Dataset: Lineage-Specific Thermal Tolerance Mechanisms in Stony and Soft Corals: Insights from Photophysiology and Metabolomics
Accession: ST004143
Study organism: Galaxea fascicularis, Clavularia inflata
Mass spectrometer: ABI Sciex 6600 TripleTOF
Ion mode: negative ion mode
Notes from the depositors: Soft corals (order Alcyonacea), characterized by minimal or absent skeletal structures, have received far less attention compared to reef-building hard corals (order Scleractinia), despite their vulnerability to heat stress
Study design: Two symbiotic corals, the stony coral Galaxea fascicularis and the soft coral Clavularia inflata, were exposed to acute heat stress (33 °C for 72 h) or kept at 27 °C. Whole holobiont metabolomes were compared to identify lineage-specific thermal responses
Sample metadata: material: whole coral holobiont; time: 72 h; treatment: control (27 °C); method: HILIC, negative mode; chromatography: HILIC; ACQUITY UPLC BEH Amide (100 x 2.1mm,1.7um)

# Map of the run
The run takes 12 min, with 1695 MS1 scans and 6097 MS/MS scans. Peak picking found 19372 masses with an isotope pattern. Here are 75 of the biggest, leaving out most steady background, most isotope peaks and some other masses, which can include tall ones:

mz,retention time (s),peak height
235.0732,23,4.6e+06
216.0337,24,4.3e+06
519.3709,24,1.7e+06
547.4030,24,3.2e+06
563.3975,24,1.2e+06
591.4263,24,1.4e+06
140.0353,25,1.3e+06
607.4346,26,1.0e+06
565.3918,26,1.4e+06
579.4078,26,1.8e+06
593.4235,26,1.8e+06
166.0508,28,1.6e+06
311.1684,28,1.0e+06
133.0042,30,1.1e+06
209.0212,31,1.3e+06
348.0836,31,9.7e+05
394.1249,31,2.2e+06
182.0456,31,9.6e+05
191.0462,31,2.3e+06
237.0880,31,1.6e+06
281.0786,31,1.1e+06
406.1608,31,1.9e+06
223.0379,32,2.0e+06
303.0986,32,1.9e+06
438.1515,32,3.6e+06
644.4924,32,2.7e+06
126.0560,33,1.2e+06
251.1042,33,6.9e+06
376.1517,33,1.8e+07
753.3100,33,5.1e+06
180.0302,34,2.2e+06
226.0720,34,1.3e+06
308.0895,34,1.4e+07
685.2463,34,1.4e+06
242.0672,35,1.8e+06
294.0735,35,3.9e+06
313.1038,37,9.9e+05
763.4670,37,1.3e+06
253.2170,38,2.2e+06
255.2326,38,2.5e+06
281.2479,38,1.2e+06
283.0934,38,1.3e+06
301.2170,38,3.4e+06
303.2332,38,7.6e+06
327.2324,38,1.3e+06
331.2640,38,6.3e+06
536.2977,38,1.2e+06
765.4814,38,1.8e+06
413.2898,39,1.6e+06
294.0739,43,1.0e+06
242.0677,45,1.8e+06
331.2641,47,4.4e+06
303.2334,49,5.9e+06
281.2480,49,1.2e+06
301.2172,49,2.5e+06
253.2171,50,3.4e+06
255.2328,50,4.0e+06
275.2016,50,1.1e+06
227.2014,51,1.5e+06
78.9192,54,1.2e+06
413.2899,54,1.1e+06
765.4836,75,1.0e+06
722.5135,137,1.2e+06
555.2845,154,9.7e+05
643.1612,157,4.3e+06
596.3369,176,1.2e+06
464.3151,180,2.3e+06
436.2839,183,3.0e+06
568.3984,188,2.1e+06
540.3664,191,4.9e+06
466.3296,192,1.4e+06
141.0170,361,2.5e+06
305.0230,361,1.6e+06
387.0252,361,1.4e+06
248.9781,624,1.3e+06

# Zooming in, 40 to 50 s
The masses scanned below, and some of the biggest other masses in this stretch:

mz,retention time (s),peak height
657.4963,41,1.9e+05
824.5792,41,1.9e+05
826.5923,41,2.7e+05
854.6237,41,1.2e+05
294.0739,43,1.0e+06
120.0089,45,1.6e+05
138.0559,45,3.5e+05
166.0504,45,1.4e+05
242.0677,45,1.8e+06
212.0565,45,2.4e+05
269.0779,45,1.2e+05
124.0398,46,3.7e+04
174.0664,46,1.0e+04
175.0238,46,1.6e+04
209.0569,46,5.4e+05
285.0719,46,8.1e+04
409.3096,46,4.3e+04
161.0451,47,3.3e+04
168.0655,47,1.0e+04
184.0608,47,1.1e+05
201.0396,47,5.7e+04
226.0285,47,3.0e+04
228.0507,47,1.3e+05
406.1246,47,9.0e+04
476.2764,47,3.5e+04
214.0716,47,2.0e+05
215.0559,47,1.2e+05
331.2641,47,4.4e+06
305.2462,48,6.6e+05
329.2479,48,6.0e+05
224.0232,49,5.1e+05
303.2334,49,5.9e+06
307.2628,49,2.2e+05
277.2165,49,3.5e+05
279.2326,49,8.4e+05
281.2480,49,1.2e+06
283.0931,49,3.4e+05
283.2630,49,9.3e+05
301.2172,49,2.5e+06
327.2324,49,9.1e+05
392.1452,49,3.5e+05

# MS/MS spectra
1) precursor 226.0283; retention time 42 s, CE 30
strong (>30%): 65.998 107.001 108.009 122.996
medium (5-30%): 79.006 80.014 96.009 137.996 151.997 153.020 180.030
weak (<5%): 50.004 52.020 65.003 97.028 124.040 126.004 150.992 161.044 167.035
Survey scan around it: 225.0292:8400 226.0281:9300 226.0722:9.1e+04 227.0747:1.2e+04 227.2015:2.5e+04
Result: Tentative formulas, best first: C8H8N3O3S- 0.77. The first would be C8H9N3O3S as [M-H]-. If C8H8N3O3S-: peaks explained: 96.009 C4H2NO2-, 80.014 C4H2NO-, 65.998 C3NO-. The spectrum may be mixed.

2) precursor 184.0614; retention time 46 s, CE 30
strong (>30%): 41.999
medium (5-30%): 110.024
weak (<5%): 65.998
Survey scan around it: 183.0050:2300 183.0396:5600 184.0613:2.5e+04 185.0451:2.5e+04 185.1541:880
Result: Ion formula probably C8H10NO4-. This ion alone may not settle the call.
Peak assignments:
  41.999 = CNO-
  110.024 = C5H4NO2- (C3H6O2 lost)

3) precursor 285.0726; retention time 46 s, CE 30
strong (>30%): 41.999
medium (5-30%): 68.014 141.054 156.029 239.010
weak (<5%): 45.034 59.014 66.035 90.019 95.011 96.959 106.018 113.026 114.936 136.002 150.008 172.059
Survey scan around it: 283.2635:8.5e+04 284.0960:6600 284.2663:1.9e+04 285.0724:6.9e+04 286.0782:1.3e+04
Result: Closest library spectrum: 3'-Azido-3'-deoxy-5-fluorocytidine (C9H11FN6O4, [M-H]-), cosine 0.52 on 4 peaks; too weak to name it. Low-mass fragments fit 68.014 C3H2NO-.

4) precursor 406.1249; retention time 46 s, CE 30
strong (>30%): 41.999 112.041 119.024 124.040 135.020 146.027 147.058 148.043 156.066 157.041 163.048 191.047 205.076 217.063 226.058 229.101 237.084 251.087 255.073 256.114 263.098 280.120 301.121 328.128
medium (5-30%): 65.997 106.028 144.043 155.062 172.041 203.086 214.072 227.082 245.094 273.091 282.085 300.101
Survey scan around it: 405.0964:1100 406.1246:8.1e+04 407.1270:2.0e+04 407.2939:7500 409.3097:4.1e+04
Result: Tentative formulas, best first: C19H24N3O3S2- 0.51; C16H25NO9P- 0.21. The first would be C19H25N3O3S2 as [M-H]-. If C19H24N3O3S2-: assigned ions: 280.120 C15H22NS2-, 227.082 C13H11N2O2-, 226.058 C7H16NO3S2-, 214.072 C10H16NS2-, 205.076 C14H9N2-, 172.041 C10H6NO2-, 157.041 C9H5N2O-, 156.066 C7H10NO3-, 155.062 C10H7N2-, 148.043 C5H10NO2S-, 147.058 C5H11N2OS-, 146.027 C5H8NO2S-, 144.043 C4H6N3O3-, 124.040 C6H6NO2-, 112.041 C5H6NO2-, 106.028 C6H4NO-, 65.997 C3NO-, 41.999 CNO-.

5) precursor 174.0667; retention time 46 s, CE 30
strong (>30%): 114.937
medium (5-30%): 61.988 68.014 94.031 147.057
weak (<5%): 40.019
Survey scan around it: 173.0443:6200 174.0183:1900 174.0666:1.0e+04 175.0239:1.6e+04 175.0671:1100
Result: Neutral losses: HCN to 147.057. Low-mass fragments fit 68.014 C3H2NO-.

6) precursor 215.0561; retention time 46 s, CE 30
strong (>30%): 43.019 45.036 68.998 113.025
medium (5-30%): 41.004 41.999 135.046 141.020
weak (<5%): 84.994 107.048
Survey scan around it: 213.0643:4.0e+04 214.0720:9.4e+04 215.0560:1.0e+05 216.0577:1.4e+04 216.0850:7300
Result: The ion is best explained as C9H11O6-.
Peak assignments:
  41.004 = C2HO-
  43.019 = C2H3O-
  45.036 = C2H5O-
  68.998 = C3HO2-
  113.025 = C5H5O3-
  135.046 = C8H7O2- (CH4O4 lost)
  141.020 = C6H5O4- (C3H6O2 lost)

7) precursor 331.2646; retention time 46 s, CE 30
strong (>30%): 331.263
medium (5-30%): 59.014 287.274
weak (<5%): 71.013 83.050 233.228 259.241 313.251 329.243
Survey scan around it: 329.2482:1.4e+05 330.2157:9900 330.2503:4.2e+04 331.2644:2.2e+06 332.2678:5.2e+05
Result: The ion is C22H35O2-.
Peak assignments:
  59.014 = C2H3O2-
  71.013 = C3H3O2-
  83.050 = C5H7O-
  233.228 = C17H29- (C5H6O2 lost)
  259.241 = C19H31- (C3H4O2 lost)
  287.274 = C21H35- (CO2 lost)
  313.251 = C22H33O- (H2O lost)
  331.263 = precursor

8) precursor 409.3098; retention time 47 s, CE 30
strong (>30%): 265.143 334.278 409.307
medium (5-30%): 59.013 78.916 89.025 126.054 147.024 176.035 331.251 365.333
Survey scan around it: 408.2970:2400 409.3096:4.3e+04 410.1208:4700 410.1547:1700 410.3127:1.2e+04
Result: The ion is C28H41O2-. This scan alone may not settle the call. Much of the strong signal is not assigned to this ion.

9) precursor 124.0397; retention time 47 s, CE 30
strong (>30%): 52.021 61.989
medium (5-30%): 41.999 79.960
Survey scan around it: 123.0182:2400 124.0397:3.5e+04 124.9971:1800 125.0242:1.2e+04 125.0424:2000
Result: Ion formula probably C6H6NO2-.
Peak assignments:
  41.999 = CNO- (C5H6O lost)
  52.021 = C3H2N- (C3H4O2 lost)

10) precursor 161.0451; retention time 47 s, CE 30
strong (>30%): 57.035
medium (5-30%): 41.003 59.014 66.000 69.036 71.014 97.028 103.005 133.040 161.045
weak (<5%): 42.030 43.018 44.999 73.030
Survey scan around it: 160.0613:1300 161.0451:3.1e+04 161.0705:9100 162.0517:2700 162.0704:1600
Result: The ion is C6H9O5-. May be an in-source fragment.
Peak assignments:
  41.003 = C2HO-
  43.018 = C2H3O-
  57.035 = C3H5O-
  59.014 = C2H3O2-
  69.036 = C4H5O- (C2H4O4 lost)
  71.014 = C3H3O2- (C3H6O3 lost)
  73.030 = C3H5O2- (C3H4O3 lost)
  97.028 = C5H5O2- (CH2O2 + H2O lost)
  103.005 = C3H3O4- (C3H6O lost)
  161.045 = precursor

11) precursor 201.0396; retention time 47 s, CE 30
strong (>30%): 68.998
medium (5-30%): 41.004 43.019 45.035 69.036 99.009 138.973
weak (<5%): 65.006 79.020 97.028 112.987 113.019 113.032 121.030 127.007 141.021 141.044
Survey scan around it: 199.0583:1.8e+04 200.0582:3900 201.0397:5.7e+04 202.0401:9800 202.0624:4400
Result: Ion formula probably C8H9O6-.
Peak assignments:
  41.004 = C2HO-
  43.019 = C2H3O-
  45.035 = C2H5O-
  68.998 = C3HO2-
  69.036 = C4H5O-
  99.009 = C4H3O3-
  121.030 = C7H5O2- (CH4O4 lost)

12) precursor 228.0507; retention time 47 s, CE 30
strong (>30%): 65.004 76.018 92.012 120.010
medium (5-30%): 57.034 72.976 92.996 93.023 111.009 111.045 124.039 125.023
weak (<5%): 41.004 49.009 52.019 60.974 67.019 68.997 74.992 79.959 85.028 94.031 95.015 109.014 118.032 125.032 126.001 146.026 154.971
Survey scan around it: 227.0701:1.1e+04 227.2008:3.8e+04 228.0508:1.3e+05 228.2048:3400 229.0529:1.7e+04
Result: Ion formula probably C9H10NO6-. This ion alone may not settle the call.
Peak assignments:
  57.034 = C3H5O-
  65.004 = C4HO-
  85.028 = C4H5O2-
  95.015 = C5H3O2-
  109.014 = C2H5O5-
  111.009 = C5H3O3-
  111.045 = C6H7O2-
  124.039 = C6H6NO2-
  125.023 = C6H5O3-

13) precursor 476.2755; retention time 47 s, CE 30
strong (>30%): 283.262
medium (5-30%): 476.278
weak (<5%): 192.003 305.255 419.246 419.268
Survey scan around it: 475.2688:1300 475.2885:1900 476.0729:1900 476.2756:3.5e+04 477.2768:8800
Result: Tentative formulas, best first: C25H38N3O6- 0.27; C22H42N3O6S- 0.08.

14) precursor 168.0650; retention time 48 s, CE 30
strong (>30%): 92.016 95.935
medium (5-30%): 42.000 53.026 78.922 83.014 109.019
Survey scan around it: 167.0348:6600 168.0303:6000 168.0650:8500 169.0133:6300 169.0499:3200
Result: Ion formula probably C8H10NO3-. This ion alone may not settle the call. Much of the strong signal is not assigned to this ion.

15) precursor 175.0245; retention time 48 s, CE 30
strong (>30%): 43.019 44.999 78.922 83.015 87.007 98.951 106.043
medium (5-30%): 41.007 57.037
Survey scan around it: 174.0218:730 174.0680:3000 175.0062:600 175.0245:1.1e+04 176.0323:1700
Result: Ion formula probably C6H7O6-. Much of the strong signal is not assigned to this ion.

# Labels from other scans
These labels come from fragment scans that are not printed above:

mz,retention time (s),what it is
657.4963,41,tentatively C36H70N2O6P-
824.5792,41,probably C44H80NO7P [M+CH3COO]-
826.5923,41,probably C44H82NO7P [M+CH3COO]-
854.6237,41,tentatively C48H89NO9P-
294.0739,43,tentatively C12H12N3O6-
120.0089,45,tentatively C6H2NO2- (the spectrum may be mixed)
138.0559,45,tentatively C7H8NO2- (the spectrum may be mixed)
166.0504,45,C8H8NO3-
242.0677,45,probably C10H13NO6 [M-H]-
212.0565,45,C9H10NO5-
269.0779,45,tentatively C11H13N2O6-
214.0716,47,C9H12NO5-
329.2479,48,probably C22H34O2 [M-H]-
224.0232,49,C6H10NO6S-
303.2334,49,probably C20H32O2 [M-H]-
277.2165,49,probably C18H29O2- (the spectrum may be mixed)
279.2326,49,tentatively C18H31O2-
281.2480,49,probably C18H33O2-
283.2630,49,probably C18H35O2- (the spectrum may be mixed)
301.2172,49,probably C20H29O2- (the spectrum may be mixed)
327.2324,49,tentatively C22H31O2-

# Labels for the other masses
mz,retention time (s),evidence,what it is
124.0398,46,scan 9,tentatively C6H6NO2-
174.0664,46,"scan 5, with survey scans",probably an isotope peak of 171.0652
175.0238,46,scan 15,tentatively C6H7O6- (the spectrum may be mixed)
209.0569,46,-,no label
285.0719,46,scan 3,no label
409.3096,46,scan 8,probably C28H41O2- (the spectrum may be mixed)
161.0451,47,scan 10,C6H9O5-
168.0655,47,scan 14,tentatively C8H10NO3- (the spectrum may be mixed)
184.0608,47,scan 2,tentatively C8H10NO4-
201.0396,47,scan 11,tentatively C8H9O6-
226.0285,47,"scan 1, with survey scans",probably an isotope peak of 224.0232
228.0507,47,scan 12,tentatively C9H10NO6-
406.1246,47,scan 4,no label
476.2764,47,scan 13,no label
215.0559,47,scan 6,C9H11O6-
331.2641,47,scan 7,C22H35O2-
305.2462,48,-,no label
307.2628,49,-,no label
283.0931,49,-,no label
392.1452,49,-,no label